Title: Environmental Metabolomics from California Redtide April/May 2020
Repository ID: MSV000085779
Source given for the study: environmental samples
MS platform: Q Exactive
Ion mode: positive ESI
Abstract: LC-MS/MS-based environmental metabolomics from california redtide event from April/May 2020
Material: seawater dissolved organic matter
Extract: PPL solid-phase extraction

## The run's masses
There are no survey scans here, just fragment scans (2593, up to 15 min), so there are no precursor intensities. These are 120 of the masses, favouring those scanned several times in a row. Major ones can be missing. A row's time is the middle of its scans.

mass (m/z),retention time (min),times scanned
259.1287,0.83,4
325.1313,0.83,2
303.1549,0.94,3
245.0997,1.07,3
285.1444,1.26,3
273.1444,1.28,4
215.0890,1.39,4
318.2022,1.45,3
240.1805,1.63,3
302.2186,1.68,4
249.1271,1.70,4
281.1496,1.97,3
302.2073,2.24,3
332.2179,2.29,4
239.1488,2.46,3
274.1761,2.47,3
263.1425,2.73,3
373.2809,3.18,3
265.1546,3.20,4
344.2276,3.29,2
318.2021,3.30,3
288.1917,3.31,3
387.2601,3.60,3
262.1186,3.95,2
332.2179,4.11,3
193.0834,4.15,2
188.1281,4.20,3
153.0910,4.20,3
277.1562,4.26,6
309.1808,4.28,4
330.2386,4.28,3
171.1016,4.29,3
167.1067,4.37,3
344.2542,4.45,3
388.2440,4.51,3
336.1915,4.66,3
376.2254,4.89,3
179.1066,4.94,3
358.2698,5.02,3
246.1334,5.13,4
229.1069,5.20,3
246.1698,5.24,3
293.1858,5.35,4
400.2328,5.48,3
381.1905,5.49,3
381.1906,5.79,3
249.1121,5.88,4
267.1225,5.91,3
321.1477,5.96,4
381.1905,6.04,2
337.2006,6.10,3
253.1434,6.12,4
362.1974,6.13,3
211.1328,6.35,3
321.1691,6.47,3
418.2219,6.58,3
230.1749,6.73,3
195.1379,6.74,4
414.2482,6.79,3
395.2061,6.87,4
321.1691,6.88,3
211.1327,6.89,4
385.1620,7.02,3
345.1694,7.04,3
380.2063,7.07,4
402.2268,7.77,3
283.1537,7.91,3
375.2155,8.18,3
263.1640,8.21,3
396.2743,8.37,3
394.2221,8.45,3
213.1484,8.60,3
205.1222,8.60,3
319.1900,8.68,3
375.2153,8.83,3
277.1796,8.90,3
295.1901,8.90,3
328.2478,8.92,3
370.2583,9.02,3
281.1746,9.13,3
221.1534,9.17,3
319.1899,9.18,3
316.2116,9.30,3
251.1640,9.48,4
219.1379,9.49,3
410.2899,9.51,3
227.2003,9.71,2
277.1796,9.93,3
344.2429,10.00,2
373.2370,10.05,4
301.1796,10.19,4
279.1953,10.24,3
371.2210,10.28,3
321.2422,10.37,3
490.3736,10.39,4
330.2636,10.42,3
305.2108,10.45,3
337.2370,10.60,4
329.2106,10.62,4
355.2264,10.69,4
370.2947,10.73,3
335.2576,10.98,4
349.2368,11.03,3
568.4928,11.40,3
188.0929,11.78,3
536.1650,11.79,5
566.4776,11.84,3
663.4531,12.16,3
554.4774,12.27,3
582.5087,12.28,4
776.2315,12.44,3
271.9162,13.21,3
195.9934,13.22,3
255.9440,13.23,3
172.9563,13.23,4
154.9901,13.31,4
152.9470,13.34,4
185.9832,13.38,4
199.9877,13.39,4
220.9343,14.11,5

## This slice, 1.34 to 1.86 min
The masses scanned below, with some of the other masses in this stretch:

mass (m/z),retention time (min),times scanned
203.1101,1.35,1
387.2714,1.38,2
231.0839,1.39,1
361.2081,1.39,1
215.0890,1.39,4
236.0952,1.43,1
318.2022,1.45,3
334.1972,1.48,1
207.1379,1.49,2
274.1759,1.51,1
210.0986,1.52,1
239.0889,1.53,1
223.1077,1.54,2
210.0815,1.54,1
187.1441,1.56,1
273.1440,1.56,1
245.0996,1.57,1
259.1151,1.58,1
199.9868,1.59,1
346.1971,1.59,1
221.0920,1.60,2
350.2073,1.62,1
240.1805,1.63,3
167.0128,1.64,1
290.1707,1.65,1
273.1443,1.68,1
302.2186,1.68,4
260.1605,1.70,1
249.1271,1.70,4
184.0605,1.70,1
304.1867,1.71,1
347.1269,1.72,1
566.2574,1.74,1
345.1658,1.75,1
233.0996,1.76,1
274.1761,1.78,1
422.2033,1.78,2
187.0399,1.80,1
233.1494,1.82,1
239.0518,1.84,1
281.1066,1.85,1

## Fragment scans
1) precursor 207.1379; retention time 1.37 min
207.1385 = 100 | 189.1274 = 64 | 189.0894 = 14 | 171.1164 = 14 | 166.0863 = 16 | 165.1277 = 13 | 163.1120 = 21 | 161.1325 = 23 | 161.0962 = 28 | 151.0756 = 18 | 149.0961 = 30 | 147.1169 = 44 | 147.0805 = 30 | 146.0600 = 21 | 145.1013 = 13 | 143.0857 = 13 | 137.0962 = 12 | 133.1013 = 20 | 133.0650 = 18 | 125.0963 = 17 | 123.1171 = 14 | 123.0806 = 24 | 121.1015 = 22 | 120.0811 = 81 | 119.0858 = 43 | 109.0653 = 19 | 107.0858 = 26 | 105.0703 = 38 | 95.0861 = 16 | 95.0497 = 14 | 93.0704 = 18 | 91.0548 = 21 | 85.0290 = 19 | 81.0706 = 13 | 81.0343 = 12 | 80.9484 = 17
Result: Neutral losses: H2O to 189.1274, CH2O2 to 161.1325, C2H6O to 161.0962, C2H4O2 to 147.1169. Low-mass fragments fit 165.1277 C11H17O+, 163.1120 C11H15O+, 161.1325 C12H17+, 149.0961 C10H13O+, 147.1169 C11H15+, 145.1013 C11H13+, 137.0962 C9H13O+, 125.0963 C8H13O+, 123.1171 C9H15+, 123.0806 C8H11O+, 119.0858 C9H11+, 109.0653 C7H9O+, 107.0858 C8H11+, 105.0703 C8H9+, 95.0861 C7H11+, 95.0497 C6H7O+, 93.0704 C7H9+, 91.0548 C7H7+, 85.0290 C4H5O2+. Possible markers: 91.0548 (benzyl or tropylium).

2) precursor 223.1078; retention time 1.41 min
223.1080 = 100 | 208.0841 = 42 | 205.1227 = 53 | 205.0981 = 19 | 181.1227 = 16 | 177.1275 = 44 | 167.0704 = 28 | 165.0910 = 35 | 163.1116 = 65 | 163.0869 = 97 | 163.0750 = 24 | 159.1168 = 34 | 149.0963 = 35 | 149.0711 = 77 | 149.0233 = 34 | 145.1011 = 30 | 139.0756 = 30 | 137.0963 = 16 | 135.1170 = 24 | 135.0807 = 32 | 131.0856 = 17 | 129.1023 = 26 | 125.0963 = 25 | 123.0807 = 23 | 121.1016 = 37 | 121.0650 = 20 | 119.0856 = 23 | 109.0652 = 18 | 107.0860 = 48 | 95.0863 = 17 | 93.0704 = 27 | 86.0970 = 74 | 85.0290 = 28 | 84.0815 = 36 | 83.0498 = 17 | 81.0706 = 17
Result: Ion formula probably C11H15N2O3+.
Annotated peaks: 81.0706 C6H9+ | 83.0498 C5H7O+ | 84.0815 C5H10N+ | 85.0290 C4H5O2+ | 86.0970 C5H12N+ | 93.0704 C7H9+ | 95.0863 C7H11+ | 107.0860 C8H11+ | 109.0652 C7H9O+ | 119.0856 C9H11+ | 121.0650 C8H9O+ | 123.0807 C8H11O+ | 125.0963 C8H13O+ | 131.0856 C10H11+ | 135.0807 C9H11O+ | 135.1170 C10H15+ | 137.0963 C9H13O+ | 139.0756 C8H11O2+ | 149.0233 C8H5O3+ | 149.0711 C8H9N2O+ | 149.0963 C10H13O+ | 163.0750 C10H11O2+ | 163.0869 C9H11N2O+ | 165.0910 C10H13O2+ | 167.0704 C9H11O3+ | 205.0981 C11H13N2O2+ | 208.0841 C10H12N2O3+• | 223.1080 C11H15N2O3+ precursor

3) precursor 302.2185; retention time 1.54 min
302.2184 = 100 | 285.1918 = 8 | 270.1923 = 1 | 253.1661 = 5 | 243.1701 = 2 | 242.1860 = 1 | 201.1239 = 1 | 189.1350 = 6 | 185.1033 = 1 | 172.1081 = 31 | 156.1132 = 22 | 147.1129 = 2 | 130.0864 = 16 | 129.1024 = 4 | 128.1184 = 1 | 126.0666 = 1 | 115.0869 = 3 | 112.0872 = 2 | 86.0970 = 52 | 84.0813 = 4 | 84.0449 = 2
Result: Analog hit: isoleucylarginine | CCC(C)C(N)C(=O)NC(CCCN=C(N)N)C(=O)O | [M+H]+ | delta +14.0157 | +CH2. Likely C13H27N5O3, observed as [M+H]+. The link is tentative.
Annotated peaks: 84.0449 C4H6NO+ | 84.0813 C5H10N+ | 86.0970 C5H12N+ | 112.0872 C5H10N3+ | 115.0869 C5H11N2O+ | 128.1184 C6H14N3+ | 129.1024 C6H13N2O+ | 130.0864 C6H12NO2+ | 147.1129 C6H15N2O2+ | 156.1132 C7H14N3O+ | 172.1081 C7H14N3O2+ | 185.1033 C7H13N4O2+ | 189.1350 C7H17N4O2+ | 201.1239 C9H17N2O3+ | 242.1860 C12H24N3O2+ | 243.1701 C12H23N2O3+ | 253.1661 C12H21N4O2+ | 270.1923 C12H24N5O2+ | 302.2184 C13H28N5O3+ precursor

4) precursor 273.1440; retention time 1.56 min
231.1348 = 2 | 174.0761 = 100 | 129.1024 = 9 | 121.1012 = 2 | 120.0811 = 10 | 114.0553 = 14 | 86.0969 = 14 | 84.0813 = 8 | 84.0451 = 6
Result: Ion C12H21N2O5+, likely [M+H]+ of C12H20N2O5; structure open. Class: Carboxylic acids and derivatives.
Annotated peaks: 84.0451 C4H6NO+ | 84.0813 C5H10N+ | 86.0969 C5H12N+ | 114.0553 C5H8NO2+ | 120.0811 C8H10N+ | 129.1024 C6H13N2O+ | 174.0761 C7H12NO4+

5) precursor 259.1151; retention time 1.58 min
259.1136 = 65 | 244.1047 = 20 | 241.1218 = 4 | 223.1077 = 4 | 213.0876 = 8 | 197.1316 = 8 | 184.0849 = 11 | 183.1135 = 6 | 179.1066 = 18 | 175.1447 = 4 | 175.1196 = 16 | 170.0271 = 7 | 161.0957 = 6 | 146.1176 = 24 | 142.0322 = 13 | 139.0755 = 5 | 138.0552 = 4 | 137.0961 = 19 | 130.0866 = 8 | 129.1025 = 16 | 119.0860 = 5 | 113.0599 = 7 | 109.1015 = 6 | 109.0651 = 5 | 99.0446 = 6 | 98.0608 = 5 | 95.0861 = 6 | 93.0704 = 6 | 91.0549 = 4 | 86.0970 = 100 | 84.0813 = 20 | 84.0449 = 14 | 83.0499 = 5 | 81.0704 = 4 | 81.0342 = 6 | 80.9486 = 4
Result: Low-mass fragments fit 130.0866 C6H12NO2+, 129.1025 C6H13N2O+, 119.0860 C9H11+, 109.1015 C8H13+, 95.0861 C7H11+, 93.0704 C7H9+, 84.0449 C4H6NO+. Formula candidates: C8H15N6O4+ 0.09.

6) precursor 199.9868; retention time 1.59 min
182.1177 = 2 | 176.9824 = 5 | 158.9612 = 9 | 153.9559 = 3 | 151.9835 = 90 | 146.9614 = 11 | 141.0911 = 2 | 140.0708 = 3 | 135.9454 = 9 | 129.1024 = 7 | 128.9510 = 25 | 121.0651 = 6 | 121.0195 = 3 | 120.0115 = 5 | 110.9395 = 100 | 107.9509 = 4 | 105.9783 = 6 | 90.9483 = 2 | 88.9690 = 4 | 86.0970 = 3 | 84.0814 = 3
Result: Reads as inorganic or metal-containing ion. This scan alone may not settle the call.

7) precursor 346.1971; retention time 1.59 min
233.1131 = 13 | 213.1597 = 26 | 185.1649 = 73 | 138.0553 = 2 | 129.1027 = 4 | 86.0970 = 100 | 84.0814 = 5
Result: Ion C15H28N3O6+, likely [M+H]+ of C15H27N3O6; structure open. Class: Polypeptides.
Annotated peaks: 84.0814 C5H10N+ | 86.0970 C5H12N+ | 129.1027 C6H13N2O+ | 185.1649 C10H21N2O+ | 213.1597 C11H21N2O2+ | 233.1131 C9H17N2O5+

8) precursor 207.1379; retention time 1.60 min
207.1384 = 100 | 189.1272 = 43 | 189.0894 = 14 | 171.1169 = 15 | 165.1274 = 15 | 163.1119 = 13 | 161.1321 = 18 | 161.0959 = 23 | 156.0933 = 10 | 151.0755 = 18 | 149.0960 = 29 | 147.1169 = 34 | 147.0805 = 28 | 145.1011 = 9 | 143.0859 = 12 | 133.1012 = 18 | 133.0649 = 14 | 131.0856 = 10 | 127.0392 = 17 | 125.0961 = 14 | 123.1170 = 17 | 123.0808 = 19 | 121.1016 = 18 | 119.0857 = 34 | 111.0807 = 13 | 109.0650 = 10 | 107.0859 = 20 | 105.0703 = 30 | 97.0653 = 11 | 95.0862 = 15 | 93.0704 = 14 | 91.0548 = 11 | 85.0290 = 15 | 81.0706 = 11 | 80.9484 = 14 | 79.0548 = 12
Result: Neutral losses: H2O to 189.1272, C2H6O to 161.0959, C4H8 to 151.0755, C2H4O2 to 147.1169. Low-mass fragments fit 165.1274 C11H17O+, 163.1119 C11H15O+, 161.1321 C12H17+, 149.0960 C10H13O+, 147.1169 C11H15+, 145.1011 C11H13+, 131.0856 C10H11+, 125.0961 C8H13O+, 123.1170 C9H15+, 123.0808 C8H11O+, 119.0857 C9H11+, 111.0807 C7H11O+, 109.0650 C7H9O+, 107.0859 C8H11+, 105.0703 C8H9+, 97.0653 C6H9O+, 95.0862 C7H11+, 93.0704 C7H9+, 91.0548 C7H7+, 85.0290 C4H5O2+, 81.0706 C6H9+, 79.0548 C6H7+. Possible markers: 91.0548 (benzyl or tropylium).

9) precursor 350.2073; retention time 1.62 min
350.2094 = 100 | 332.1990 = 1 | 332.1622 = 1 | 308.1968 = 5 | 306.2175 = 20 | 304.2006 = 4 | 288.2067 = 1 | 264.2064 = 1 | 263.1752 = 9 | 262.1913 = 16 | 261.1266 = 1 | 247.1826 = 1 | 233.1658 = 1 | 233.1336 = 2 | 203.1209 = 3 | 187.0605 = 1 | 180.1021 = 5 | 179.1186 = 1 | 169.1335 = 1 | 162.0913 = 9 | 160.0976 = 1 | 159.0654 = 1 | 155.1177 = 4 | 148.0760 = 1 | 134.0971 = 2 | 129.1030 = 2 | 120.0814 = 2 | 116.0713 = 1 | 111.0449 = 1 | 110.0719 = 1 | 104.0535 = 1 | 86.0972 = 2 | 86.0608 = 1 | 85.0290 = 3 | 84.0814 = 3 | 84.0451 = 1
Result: Ion formula C18H28N3O4+; adduct and structure open.
Annotated peaks: 84.0451 C4H6NO+ | 84.0814 C5H10N+ | 85.0290 C4H5O2+ | 86.0608 C4H8NO+ | 86.0972 C5H12N+ | 110.0719 C5H8N3+ | 120.0814 C8H10N+ | 129.1030 C6H13N2O+ | 134.0971 C9H12N+ | 148.0760 C9H10NO+ | 155.1177 C8H15N2O+ | 160.0976 C7H14NO3+ | 162.0913 C10H12NO+ | 169.1335 C9H17N2O+ | 180.1021 C10H14NO2+ | 233.1658 C14H21N2O+ | 262.1913 C15H24N3O+ | 263.1752 C15H23N2O2+ | 288.2067 C17H26N3O+ | 306.2175 C17H28N3O2+ | 308.1968 C16H26N3O3+ | 350.2094 C18H28N3O4+ precursor

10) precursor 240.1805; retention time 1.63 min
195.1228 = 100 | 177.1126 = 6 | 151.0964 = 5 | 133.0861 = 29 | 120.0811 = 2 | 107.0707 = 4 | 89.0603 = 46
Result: [M+NH4]+ of C10H22O5, probably 3,6,9,12-Tetraoxatetradecan-1-ol, CCOCCOCCOCCOCCO. Class: Organooxygen compounds.
Annotated peaks: 89.0603 C4H9O2+ | 151.0964 C6H15O4+ | 177.1126 C8H17O4+ | 195.1228 C8H19O5+
Possible structures for C10H22O5 [M+NH4]+ (probability): 0.73 3,6,9,12-Tetraoxatetradecan-1-ol, CCOCCOCCOCCOCCO | 0.27 other

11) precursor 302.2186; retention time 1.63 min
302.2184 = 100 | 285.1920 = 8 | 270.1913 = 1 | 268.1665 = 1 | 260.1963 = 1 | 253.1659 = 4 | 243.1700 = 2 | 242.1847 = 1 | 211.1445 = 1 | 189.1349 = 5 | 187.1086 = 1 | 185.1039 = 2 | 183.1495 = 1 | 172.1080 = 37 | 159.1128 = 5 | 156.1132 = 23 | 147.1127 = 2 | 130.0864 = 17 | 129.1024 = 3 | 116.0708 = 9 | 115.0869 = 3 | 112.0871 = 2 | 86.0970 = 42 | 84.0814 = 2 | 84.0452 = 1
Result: Ion C13H28N5O3+, likely [M+H]+ of C13H27N5O3; structure open. Class: Carboxylic acids and derivatives.
Annotated peaks: 84.0814 C5H10N+ | 86.0970 C5H12N+ | 112.0871 C5H10N3+ | 115.0869 C5H11N2O+ | 116.0708 C5H10NO2+ | 129.1024 C6H13N2O+ | 130.0864 C6H12NO2+ | 147.1127 C6H15N2O2+ | 156.1132 C7H14N3O+ | 159.1128 C7H15N2O2+ | 172.1080 C7H14N3O2+ | 189.1349 C7H17N4O2+ | 243.1700 C12H23N2O3+ | 253.1659 C12H21N4O2+ | 285.1920 C13H25N4O3+ | 302.2184 C13H28N5O3+ precursor

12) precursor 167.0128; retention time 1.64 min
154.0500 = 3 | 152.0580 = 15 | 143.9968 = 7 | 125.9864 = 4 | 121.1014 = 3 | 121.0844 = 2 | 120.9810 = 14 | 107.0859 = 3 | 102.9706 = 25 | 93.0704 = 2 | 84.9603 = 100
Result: Reads as inorganic or metal-containing ion.

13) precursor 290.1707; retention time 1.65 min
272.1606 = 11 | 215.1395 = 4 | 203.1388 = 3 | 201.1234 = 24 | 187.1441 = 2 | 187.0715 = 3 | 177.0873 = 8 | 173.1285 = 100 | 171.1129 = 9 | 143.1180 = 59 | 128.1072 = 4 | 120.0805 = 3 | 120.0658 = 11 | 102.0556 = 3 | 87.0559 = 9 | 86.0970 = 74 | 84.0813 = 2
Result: Ion C12H24N3O5+, likely [M+H]+ of C12H23N3O5; structure open. Class: Carboxylic acids and derivatives.
Annotated peaks: 86.0970 C5H12N+ | 87.0559 C3H7N2O+ | 120.0658 C4H10NO3+ | 143.1180 C7H15N2O+ | 171.1129 C8H15N2O2+ | 173.1285 C8H17N2O2+ | 177.0873 C6H13N2O4+ | 201.1234 C9H17N2O3+ | 215.1395 C10H19N2O3+ | 272.1606 C12H22N3O4+
Possible structures for C12H23N3O5 [M+H]+ (probability): 0.08 Leu-Ser-Ala, CC(C)CC(N)C(=O)NC(CO)C(=O)NC(C)C(=O)O | 0.07 Ser-Leu-Ala, CC(C)CC(NC(=O)C(N)CO)C(=O)NC(C)C(=O)O | 0.06 Gly-Leu-Thr, CC(C)CC(NC(=O)CN)C(=O)NC(C(=O)O)C(C)O | 0.79 other

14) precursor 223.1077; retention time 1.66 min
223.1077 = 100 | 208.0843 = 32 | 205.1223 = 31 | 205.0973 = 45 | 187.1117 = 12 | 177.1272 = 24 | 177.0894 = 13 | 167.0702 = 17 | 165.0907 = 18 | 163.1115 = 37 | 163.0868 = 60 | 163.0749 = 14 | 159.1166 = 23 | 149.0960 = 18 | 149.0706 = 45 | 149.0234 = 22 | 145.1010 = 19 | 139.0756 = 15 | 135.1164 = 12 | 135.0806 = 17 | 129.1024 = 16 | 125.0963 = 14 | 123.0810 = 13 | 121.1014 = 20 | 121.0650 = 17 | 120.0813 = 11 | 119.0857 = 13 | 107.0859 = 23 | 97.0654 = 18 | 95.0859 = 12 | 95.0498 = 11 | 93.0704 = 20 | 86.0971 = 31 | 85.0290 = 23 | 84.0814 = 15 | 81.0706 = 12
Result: Ion formula probably C11H15N2O3+.
Annotated peaks: 81.0706 C6H9+ | 84.0814 C5H10N+ | 85.0290 C4H5O2+ | 86.0971 C5H12N+ | 93.0704 C7H9+ | 95.0498 C6H7O+ | 95.0859 C7H11+ | 97.0654 C6H9O+ | 107.0859 C8H11+ | 119.0857 C9H11+ | 120.0813 C8H10N+ | 121.0650 C8H9O+ | 123.0810 C8H11O+ | 125.0963 C8H13O+ | 135.0806 C9H11O+ | 135.1164 C10H15+ | 139.0756 C8H11O2+ | 149.0234 C8H5O3+ | 149.0706 C8H9N2O+ | 149.0960 C10H13O+ | 163.0749 C10H11O2+ | 163.0868 C9H11N2O+ | 167.0702 C9H11O3+ | 205.0973 C11H13N2O2+ | 208.0843 C10H12N2O3+• | 223.1077 C11H15N2O3+ precursor

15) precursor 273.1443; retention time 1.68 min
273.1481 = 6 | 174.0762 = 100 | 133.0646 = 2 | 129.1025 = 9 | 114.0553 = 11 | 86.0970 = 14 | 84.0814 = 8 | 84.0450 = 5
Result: Ion C12H21N2O5+, likely [M+H]+ of C12H20N2O5; structure open. Class: Carboxylic acids and derivatives.
Annotated peaks: 84.0450 C4H6NO+ | 84.0814 C5H10N+ | 86.0970 C5H12N+ | 114.0553 C5H8NO2+ | 129.1025 C6H13N2O+ | 174.0762 C7H12NO4+

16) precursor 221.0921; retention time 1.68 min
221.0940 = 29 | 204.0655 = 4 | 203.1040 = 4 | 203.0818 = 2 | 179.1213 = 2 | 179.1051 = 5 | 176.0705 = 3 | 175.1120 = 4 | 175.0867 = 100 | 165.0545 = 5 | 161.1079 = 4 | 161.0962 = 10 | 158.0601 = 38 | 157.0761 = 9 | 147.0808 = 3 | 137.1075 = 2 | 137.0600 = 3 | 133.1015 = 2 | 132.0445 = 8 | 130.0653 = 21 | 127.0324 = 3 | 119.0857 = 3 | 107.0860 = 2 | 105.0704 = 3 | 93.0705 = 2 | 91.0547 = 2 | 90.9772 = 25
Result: [M+H]+ of C11H12N2O3; best candidate, uncertain: Oxindolylalanine, NC(CC1C(=O)Nc2ccccc21)C(=O)O.
Annotated peaks: 130.0653 C9H8N+ | 132.0445 C8H6NO+ | 157.0761 C10H9N2+ | 158.0601 C10H8NO+ | 165.0545 C9H9O3+ | 175.0867 C10H11N2O+ | 221.0940 C11H13N2O3+ precursor
Possible structures for C11H12N2O3 [M+H]+ (probability): 0.61 Oxindolylalanine, NC(CC1C(=O)Nc2ccccc21)C(=O)O | 0.04 O=C(O)C1CC2c3ccccc3NOC2N1 | 0.04 2-(3-amino-2-oxo-3,4-dihydro-1H-quinolin-4-yl)acetic acid, NC1C(=O)Nc2ccccc2C1CC(=O)O | 0.03 O=C(O)C1CC2(O)c3ccccc3NC2N1 | 0.28 other

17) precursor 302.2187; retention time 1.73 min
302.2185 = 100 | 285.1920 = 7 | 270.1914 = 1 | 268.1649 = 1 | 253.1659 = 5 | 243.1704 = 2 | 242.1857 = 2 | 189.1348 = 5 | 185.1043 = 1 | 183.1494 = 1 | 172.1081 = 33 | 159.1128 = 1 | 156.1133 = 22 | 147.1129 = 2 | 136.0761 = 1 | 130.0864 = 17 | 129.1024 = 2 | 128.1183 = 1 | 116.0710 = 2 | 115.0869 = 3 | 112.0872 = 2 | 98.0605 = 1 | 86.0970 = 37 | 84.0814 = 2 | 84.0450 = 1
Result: Ion C13H28N5O3+, likely [M+H]+ of C13H27N5O3; structure open. Class: Carboxylic acids and derivatives.
Annotated peaks: 84.0814 C5H10N+ | 86.0970 C5H12N+ | 112.0872 C5H10N3+ | 115.0869 C5H11N2O+ | 116.0710 C5H10NO2+ | 129.1024 C6H13N2O+ | 130.0864 C6H12NO2+ | 147.1129 C6H15N2O2+ | 156.1133 C7H14N3O+ | 172.1081 C7H14N3O2+ | 189.1348 C7H17N4O2+ | 242.1857 C12H24N3O2+ | 243.1704 C12H23N2O3+ | 253.1659 C12H21N4O2+ | 285.1920 C13H25N4O3+ | 302.2185 C13H28N5O3+ precursor

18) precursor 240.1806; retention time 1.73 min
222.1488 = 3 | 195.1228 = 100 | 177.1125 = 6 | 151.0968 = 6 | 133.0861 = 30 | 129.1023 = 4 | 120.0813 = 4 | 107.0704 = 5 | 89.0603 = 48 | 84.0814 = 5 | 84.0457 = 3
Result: [M+NH4]+ of C10H22O5, probably 3,6,9,12-Tetraoxatetradecan-1-ol, CCOCCOCCOCCOCCO. Class: Organooxygen compounds.
Annotated peaks: 89.0603 C4H9O2+ | 107.0704 C4H11O3+ | 151.0968 C6H15O4+ | 177.1125 C8H17O4+ | 195.1228 C8H19O5+
Possible structures for C10H22O5 [M+NH4]+ (probability): 0.72 3,6,9,12-Tetraoxatetradecan-1-ol, CCOCCOCCOCCOCCO | 0.28 other

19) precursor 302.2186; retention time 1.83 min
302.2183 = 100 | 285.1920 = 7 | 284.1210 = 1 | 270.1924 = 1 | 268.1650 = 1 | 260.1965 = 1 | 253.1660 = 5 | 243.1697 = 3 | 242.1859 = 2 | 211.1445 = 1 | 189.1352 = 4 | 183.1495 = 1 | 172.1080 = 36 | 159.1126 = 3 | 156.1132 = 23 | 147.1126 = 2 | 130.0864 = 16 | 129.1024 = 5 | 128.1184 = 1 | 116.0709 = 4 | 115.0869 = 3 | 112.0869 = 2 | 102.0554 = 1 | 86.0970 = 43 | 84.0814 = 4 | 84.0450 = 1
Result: Ion C13H28N5O3+, likely [M+H]+ of C13H27N5O3; structure open. Class: Carboxylic acids and derivatives.
Annotated peaks: 84.0814 C5H10N+ | 86.0970 C5H12N+ | 112.0869 C5H10N3+ | 115.0869 C5H11N2O+ | 116.0709 C5H10NO2+ | 129.1024 C6H13N2O+ | 130.0864 C6H12NO2+ | 147.1126 C6H15N2O2+ | 156.1132 C7H14N3O+ | 159.1126 C7H15N2O2+ | 172.1080 C7H14N3O2+ | 189.1352 C7H17N4O2+ | 243.1697 C12H23N2O3+ | 253.1660 C12H21N4O2+ | 285.1920 C13H25N4O3+ | 302.2183 C13H28N5O3+ precursor

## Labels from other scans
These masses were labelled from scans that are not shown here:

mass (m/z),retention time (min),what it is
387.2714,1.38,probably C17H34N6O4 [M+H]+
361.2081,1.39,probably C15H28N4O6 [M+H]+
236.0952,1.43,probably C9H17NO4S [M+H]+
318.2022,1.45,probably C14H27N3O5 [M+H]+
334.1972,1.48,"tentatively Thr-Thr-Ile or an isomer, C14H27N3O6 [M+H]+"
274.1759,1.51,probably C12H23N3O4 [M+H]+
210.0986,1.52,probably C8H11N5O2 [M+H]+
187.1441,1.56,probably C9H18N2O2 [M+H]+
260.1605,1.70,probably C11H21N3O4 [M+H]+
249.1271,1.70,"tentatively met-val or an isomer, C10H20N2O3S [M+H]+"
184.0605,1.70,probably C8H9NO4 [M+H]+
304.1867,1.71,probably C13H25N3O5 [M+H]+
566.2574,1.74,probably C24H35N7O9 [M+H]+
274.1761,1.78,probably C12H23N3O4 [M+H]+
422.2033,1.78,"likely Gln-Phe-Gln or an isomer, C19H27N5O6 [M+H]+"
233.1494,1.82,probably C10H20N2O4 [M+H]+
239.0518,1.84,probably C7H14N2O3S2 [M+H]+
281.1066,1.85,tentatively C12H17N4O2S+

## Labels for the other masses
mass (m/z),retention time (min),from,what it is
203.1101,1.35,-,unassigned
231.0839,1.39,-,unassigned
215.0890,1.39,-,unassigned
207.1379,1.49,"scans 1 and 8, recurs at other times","unassigned (perhaps background, or a peak's tail)"
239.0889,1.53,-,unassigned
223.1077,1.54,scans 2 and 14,tentatively C11H15N2O3+
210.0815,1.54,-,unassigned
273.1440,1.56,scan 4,probably C12H20N2O5 [M+H]+
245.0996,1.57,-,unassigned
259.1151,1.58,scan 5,unassigned
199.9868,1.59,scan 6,probably an inorganic or metal-containing ion
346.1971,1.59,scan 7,probably C15H27N3O6 [M+H]+
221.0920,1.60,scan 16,"tentatively Oxindolylalanine, C11H12N2O3 [M+H]+"
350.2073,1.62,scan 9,C18H28N3O4+
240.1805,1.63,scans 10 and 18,"likely 3,6,9,12-Tetraoxatetradecan-1-ol, C10H22O5 [M+NH4]+, usually a lab contaminant"
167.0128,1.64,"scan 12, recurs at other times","probably an inorganic or metal-containing ion (perhaps background, or a peak's tail)"
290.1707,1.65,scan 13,probably C12H23N3O5 [M+H]+
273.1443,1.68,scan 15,probably C12H20N2O5 [M+H]+
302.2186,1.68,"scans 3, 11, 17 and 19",probably C13H27N5O3 [M+H]+
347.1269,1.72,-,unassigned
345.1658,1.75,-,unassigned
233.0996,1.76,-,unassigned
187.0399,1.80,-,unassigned